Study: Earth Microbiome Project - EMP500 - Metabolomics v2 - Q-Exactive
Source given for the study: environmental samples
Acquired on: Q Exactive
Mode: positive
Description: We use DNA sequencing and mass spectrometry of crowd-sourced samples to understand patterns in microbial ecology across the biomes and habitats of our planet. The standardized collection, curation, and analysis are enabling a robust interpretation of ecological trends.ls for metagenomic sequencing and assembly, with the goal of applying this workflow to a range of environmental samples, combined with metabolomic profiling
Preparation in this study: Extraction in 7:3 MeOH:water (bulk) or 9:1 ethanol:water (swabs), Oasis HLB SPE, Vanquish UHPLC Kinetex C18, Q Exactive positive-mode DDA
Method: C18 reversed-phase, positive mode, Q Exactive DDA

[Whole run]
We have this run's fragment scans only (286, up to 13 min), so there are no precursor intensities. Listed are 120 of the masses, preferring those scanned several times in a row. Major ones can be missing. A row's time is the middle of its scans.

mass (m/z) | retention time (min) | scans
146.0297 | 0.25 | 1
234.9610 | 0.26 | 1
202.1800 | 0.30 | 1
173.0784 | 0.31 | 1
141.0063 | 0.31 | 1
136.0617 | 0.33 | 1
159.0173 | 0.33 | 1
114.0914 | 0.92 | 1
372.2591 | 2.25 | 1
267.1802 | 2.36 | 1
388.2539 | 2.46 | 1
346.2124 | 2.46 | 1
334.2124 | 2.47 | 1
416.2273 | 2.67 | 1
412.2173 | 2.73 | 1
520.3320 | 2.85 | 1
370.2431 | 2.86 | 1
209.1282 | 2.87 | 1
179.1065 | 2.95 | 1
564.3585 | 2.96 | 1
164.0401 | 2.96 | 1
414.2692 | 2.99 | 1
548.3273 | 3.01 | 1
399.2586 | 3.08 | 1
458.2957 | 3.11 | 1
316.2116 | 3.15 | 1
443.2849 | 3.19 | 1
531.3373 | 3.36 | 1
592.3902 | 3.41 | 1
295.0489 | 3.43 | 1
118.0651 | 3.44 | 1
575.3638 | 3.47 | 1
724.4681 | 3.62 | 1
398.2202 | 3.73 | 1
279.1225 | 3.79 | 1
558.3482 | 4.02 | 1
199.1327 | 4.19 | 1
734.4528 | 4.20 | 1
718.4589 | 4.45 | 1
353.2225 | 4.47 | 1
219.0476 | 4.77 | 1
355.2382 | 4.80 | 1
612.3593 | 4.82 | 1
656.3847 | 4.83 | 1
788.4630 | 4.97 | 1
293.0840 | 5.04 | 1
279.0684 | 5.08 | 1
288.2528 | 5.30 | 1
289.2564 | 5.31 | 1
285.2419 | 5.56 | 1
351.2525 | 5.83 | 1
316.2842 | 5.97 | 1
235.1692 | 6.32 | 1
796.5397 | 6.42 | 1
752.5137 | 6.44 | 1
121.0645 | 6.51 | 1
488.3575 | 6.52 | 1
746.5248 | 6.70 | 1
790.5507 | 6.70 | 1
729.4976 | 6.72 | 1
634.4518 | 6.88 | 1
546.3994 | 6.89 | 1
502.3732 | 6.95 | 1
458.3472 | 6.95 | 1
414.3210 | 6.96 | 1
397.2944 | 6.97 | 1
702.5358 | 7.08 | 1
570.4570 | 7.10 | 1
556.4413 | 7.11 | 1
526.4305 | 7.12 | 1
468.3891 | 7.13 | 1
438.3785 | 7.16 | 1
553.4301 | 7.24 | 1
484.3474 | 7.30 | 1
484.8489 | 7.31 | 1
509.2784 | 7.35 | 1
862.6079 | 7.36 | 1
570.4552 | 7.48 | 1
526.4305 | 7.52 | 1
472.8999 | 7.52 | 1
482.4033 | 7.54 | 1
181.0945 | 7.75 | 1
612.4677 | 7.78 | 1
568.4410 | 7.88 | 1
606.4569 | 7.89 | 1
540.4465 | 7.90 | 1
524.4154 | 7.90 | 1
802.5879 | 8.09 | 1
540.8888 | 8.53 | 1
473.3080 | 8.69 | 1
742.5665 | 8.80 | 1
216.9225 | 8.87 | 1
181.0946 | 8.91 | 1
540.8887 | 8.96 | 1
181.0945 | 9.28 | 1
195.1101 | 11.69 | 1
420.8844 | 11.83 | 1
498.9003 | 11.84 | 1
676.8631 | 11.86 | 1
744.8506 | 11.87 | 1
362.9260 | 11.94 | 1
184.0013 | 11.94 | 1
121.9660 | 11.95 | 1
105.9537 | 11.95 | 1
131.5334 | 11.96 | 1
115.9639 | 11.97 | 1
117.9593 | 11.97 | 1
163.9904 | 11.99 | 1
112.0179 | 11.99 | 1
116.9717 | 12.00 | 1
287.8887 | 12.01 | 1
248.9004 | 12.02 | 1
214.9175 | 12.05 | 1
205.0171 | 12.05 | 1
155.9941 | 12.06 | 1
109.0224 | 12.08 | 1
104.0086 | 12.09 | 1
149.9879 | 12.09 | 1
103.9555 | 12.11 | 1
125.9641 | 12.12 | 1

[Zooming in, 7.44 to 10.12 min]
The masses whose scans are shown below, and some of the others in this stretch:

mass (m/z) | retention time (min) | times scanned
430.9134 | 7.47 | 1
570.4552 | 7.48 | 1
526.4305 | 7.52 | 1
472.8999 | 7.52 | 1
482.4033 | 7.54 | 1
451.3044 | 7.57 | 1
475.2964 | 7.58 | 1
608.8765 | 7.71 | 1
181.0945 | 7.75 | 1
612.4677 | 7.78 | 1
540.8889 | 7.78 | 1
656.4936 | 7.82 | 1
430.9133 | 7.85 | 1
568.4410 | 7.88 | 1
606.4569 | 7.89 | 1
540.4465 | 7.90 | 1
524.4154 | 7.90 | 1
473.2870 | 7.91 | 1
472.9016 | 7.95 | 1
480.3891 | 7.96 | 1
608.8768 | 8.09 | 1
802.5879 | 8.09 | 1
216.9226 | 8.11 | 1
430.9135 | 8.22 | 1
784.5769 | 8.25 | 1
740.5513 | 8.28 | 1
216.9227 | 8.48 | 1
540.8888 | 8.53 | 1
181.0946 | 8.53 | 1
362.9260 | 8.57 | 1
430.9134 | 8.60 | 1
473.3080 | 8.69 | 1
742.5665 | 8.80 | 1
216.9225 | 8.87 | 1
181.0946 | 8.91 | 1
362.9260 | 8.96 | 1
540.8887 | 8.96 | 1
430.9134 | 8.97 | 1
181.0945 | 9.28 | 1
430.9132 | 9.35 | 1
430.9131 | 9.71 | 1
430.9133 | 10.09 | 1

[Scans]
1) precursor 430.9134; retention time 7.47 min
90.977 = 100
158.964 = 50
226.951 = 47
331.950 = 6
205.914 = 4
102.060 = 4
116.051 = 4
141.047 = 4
Likely salt cluster ion. Confidence 0.84.

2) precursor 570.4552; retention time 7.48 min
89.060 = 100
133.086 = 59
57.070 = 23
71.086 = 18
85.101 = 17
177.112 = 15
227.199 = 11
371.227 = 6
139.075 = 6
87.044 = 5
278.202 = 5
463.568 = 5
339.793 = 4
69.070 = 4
[M+NH4]+ of C29H60O9; a weak lead is CCCCCCCCCCCCCOCCOCCOCCOCCOCCOCCOCCOCCO or something close to it. Confidence 0.54.
Peak formulas, by exact mass: 371.227: C16H35O9+; 227.199: C14H27O2+; 177.112: C8H17O4+; 139.075: C8H11O2+; 133.086: C6H13O3+; 89.060: C4H9O2+; 87.044: C4H7O2+; 85.101: C6H13+; 71.086: C5H11+; 57.070: C4H9+

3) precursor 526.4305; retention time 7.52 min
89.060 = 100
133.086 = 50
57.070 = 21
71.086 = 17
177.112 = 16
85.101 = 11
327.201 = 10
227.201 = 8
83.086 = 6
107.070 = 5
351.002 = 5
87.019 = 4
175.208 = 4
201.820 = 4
[M+NH4]+ of C27H56O8; a weak lead is CCCCCCCCCCCCCOCCOCCOCCOCCOCCOCCOCCO or something close to it. Confidence 0.69.
Peak formulas, by exact mass: 327.201: C14H31O8+; 227.201: C14H27O2+; 107.070: C4H11O3+; 85.101: C6H13+; 83.086: C6H11+; 71.086: C5H11+; 57.070: C4H9+

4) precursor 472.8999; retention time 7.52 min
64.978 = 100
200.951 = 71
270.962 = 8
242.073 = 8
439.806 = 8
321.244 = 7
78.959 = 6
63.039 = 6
Likely inorganic or metal-containing ion. Confidence 0.65.

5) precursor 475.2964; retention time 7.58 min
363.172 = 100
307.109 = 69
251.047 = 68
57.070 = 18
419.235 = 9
Tentatively bis(2,4-ditert-butylphenyl) hydrogen phosphate, CC(C)(C)c1ccc(OP(=O)(O)Oc2ccc(C(C)(C)C)cc2C(C)(C)C)c(C(C)(C)C)c1 (C28H43O4P, [M+H]+). Confidence 0.59. Likely class: Organic phosphoric acids and derivatives.
Chance of each structure for C28H43O4P [M+H]+: bis(2,4-ditert-butylphenyl) hydrogen phosphate, CC(C)(C)c1ccc(OP(=O)(O)Oc2ccc(C(C)(C)C)cc2C(C)(C)C)c(C(C)(C)C)c1 (59%); none of these (41%)
Peak formulas, by exact mass: 419.235: C24H36O4P+; 363.172: C20H28O4P+; 307.109: C16H20O4P+; 251.047: C12H12O4P+; 57.070: C4H9+

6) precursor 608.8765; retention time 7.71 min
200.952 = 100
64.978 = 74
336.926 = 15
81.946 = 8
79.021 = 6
Likely inorganic or metal-containing ion. Confidence 0.80.

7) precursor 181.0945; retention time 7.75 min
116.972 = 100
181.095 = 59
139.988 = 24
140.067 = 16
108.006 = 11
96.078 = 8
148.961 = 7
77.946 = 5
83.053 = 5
Ion formula probably C7H14N2NaO2+. Much of the strong signal is not assigned to this ion.

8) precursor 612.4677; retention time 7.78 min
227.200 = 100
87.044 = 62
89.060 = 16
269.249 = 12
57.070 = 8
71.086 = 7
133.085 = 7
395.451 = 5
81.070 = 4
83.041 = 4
Ion formula probably C31H66NO10+. Confidence 0.51.
Chance of each structure for C31H62O10 [M+NH4]+: CCCCCCCCCCCCCOCCOCCOCCOCCOCCOCCOCCOCCOC(C)=O (12%); none of these (88%)
Peak formulas, by exact mass: 227.200: C14H27O2+; 133.085: C6H13O3+; 89.060: C4H9O2+; 87.044: C4H7O2+; 81.070: C6H9+; 71.086: C5H11+; 57.070: C4H9+

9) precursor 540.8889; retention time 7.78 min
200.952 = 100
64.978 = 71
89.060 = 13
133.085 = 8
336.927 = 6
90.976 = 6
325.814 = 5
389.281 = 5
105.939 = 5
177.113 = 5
Likely inorganic or metal-containing ion. Confidence 0.80.

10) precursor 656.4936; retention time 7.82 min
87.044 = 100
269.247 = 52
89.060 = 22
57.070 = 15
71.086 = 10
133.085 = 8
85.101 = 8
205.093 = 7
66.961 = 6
Ranked ion formulas (unconfirmed): C33H70NO11+ 0.57. The first would be C33H66O11 as [M+NH4]+. Under C33H70NO11+: assigned product ions: 269.247 C17H33O2+, 133.085 C6H13O3+, 89.060 C4H9O2+, 87.044 C4H7O2+, 85.101 C6H13+, 71.086 C5H11+, 57.070 C4H9+.

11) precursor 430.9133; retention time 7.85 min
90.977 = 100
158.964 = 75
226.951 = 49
Likely salt cluster ion. Confidence 0.84.

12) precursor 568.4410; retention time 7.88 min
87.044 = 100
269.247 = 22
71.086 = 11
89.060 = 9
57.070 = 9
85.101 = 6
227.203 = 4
[M+NH4]+ of C29H58O9; a weak lead is CCCCCCCCCCCCCOCCOCCOCCOCCOCCOCCOCCOC(C)=O or something close to it. Confidence 0.65. Likely class: Carboxylic acids and derivatives.
Peak formulas, by exact mass: 269.247: C17H33O2+; 89.060: C4H9O2+; 87.044: C4H7O2+; 85.101: C6H13+; 71.086: C5H11+; 57.070: C4H9+

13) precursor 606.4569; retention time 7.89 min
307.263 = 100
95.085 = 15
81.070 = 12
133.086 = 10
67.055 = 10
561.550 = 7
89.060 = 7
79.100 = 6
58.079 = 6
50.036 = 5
Ion C32H64NO9+, likely [M+NH4]+ of C32H60O9; structure open. Confidence 0.87. Likely class: Fatty Acyls.
Chance of each structure for C32H60O9 [M+NH4]+: CCCCCC=CCC=CCCCCCCCC(=O)OCCOCCOCCOCCOCCOCCOCCO (in silico) (18%); none of these (82%)
Peak formulas, by exact mass: 307.263: C20H35O2+; 95.085: C7H11+; 81.070: C6H9+; 67.055: C5H7+

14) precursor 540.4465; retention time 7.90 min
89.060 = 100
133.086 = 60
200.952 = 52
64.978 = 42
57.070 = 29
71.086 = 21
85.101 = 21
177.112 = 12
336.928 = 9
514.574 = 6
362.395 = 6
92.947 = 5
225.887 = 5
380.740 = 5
[M+NH4]+ of C28H58O8; a weak lead is CCCCCCCCCCCCCCOCCOCCOCCOCCOCCOCCOCCO or something close to it. Confidence 0.61. Likely class: Organooxygen compounds.
Peak formulas, by exact mass: 85.101: C6H13+; 71.086: C5H11+; 57.070: C4H9+

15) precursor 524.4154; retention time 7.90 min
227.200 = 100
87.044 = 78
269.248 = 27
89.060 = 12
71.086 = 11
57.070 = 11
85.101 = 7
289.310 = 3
Ion formula probably C27H58NO8+. Confidence 0.74.
Peak formulas, by exact mass: 269.248: C17H33O2+; 227.200: C14H27O2+; 87.044: C4H7O2+; 85.101: C6H13+; 71.086: C5H11+; 57.070: C4H9+

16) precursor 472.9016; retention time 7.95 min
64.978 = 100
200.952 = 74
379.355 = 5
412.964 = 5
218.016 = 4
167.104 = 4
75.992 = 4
Likely inorganic or metal-containing ion. Confidence 0.65.

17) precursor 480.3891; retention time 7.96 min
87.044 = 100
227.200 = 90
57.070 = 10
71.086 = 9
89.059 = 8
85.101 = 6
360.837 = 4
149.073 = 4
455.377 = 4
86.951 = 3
Ion formula probably C25H54NO7+. Confidence 0.74.
Chance of each structure for C25H50O7 [M+NH4]+: CCCCCCCCCCCCCCCCCCC(=O)OC(C(O)CO)C(O)C(O)CO (12%); CCCCCCCCCCCCCOCCOCCOCCOCCOCCOC(C)=O (4%); sacrotride A, CCCCCCC(C)CCCCCCCCCOCC(O)COC1C(O)C(O)C(O)C1O (4%); none of these (80%)
Peak formulas, by exact mass: 227.200: C14H27O2+; 87.044: C4H7O2+; 85.101: C6H13+; 71.086: C5H11+; 57.070: C4H9+

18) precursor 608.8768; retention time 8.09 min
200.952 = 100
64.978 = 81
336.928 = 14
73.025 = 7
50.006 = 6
Likely inorganic or metal-containing ion. Confidence 0.80.

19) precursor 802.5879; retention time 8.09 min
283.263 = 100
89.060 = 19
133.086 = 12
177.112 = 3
[M+NH4]+ of C40H80O14; probably CCCCCCCCCCCCCCCC(=O)OCCOCCOCCOCCOCCOCCOCCOCCOCCOCCOCCOCCO or a near isomer. Confidence 0.72. Likely class: Fatty Acyls.
Peak formulas, by exact mass: 283.263: C18H35O2+; 133.086: C6H13O3+; 89.060: C4H9O2+

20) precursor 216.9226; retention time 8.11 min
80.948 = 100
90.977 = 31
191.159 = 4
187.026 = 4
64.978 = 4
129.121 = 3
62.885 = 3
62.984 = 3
Likely inorganic or metal-containing ion. Confidence 0.65.

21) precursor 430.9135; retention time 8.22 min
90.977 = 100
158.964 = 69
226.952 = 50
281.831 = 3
Likely salt cluster ion. Confidence 0.84.

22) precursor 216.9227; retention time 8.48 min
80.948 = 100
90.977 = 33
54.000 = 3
Reads as salt cluster ion (C2O2ClF3Na3+). This scan alone may not settle the call. Confidence 0.95.

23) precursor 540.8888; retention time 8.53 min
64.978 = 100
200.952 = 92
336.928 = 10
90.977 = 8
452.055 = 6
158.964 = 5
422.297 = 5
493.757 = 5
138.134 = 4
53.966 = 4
Likely inorganic or metal-containing ion. Confidence 0.80.

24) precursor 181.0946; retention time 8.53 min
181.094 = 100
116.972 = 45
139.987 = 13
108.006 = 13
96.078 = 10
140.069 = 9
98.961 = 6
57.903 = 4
Ion formula probably C7H14N2NaO2+.

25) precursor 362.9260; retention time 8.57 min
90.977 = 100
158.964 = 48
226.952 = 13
Likely salt cluster ion. Confidence 0.94.

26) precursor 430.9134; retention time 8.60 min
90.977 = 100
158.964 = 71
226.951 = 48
Likely salt cluster ion. Confidence 0.84.

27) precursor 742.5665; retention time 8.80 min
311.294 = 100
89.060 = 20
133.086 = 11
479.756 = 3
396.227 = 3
[M+NH4]+ of C38H76O12; a weak lead is CCCCCCCCCCCCCCCCCC(=O)OCCOCCOCCOCCOCCOCCOCCOCCOCCOCCO or something close to it. Confidence 0.50.
Peak formulas, by exact mass: 311.294: C20H39O2+; 133.086: C6H13O3+; 89.060: C4H9O2+

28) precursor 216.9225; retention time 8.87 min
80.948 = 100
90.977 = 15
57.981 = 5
Reads as salt cluster ion (C2H2O4ClNa4+). This scan alone may not settle the call. Confidence 0.95.

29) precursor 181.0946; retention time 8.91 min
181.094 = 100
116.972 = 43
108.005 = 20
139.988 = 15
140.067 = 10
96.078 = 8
Ion formula probably C7H14N2NaO2+.

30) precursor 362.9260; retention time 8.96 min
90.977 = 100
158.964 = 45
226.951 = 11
Likely salt cluster ion. Confidence 0.94.

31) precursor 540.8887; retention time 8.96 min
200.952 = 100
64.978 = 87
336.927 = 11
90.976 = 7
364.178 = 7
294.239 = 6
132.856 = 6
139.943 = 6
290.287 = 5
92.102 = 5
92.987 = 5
Likely inorganic or metal-containing ion. Confidence 0.80.

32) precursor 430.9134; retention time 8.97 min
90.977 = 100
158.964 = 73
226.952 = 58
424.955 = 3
Likely salt cluster ion. Confidence 0.84.

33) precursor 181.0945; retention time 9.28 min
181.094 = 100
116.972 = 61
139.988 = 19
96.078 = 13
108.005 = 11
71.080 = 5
Ion formula probably C7H14N2NaO2+.

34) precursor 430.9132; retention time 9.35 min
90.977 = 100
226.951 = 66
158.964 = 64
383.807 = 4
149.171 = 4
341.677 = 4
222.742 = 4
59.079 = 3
Likely salt cluster ion. Confidence 0.84.

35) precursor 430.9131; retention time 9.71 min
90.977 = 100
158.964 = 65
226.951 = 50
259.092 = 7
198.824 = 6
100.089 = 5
Likely salt cluster ion. Confidence 0.84.

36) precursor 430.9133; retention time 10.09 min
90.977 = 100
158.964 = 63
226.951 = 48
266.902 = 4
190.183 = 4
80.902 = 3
Likely salt cluster ion. Confidence 0.84.

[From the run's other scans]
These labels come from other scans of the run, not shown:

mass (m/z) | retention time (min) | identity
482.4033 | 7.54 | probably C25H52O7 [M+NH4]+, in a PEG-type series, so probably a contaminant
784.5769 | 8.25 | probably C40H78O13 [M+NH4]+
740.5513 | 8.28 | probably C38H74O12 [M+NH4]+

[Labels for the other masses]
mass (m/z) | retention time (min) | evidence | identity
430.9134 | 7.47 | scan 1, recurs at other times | probably a salt cluster ion (perhaps background, or a peak's tail)
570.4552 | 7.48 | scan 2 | tentatively CCCCCCCCCCCCCOCCOCCOCCOCCOCCOCCOCCOCCO or an isomer, C29H60O9 [M+NH4]+, usually a lab contaminant
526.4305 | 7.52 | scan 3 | tentatively CCCCCCCCCCCCCOCCOCCOCCOCCOCCOCCOCCO or an isomer, C27H56O8 [M+NH4]+, usually a lab contaminant
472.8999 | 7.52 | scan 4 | probably an inorganic or metal-containing ion
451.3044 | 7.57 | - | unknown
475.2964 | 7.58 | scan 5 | tentatively bis(2,4-ditert-butylphenyl) hydrogen phosphate, C28H43O4P [M+H]+, usually a lab contaminant
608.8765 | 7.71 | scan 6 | probably an inorganic or metal-containing ion
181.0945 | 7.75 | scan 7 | tentatively C7H14N2NaO2+ (the spectrum may be mixed)
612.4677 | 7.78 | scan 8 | tentatively C31H66NO10+, in a PEG-type series, so probably a contaminant
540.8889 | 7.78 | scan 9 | probably an inorganic or metal-containing ion
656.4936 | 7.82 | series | likely a PEG-type polymer or detergent, one of a series with steps of C2H4O
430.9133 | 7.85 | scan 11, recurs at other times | probably a salt cluster ion (perhaps background, or a peak's tail)
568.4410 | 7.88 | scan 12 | tentatively CCCCCCCCCCCCCOCCOCCOCCOCCOCCOCCOCCOC(C)=O or an isomer, C29H58O9 [M+NH4]+, usually a lab contaminant
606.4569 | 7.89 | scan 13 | probably C32H60O9 [M+NH4]+
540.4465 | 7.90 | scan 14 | tentatively CCCCCCCCCCCCCCOCCOCCOCCOCCOCCOCCOCCO or an isomer, C28H58O8 [M+NH4]+, usually a lab contaminant
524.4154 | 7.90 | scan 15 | tentatively C27H58NO8+, in a PEG-type series, so probably a contaminant
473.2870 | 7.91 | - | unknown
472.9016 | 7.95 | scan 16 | probably an inorganic or metal-containing ion
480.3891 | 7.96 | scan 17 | tentatively C25H54NO7+, in a PEG-type series, so probably a contaminant
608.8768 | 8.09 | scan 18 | probably an inorganic or metal-containing ion
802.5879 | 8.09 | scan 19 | likely CCCCCCCCCCCCCCCC(=O)OCCOCCOCCOCCOCCOCCOCCOCCOCCOCCOCCOCCO or an isomer, C40H80O14 [M+NH4]+, usually a lab contaminant
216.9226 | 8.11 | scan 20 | probably an inorganic or metal-containing ion
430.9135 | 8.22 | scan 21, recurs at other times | probably a salt cluster ion (perhaps background, or a peak's tail)
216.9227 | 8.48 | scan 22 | probably a salt cluster ion
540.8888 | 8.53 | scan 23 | probably an inorganic or metal-containing ion
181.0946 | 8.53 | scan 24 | tentatively C7H14N2NaO2+
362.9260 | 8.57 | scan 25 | probably a salt cluster ion
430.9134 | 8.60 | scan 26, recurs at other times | probably a salt cluster ion (perhaps background, or a peak's tail)
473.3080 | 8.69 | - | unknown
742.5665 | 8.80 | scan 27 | tentatively CCCCCCCCCCCCCCCCCC(=O)OCCOCCOCCOCCOCCOCCOCCOCCOCCOCCO or an isomer, C38H76O12 [M+NH4]+, usually a lab contaminant
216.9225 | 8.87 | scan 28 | probably a salt cluster ion
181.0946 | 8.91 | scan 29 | tentatively C7H14N2NaO2+
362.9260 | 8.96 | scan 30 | probably a salt cluster ion
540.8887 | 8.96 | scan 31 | probably an inorganic or metal-containing ion
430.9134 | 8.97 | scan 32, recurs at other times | probably a salt cluster ion (perhaps background, or a peak's tail)
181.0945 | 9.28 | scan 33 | tentatively C7H14N2NaO2+
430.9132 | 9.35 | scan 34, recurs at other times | probably a salt cluster ion (perhaps background, or a peak's tail)
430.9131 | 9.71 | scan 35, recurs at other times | probably a salt cluster ion (perhaps background, or a peak's tail)
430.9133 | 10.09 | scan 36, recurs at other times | probably a salt cluster ion (perhaps background, or a peak's tail)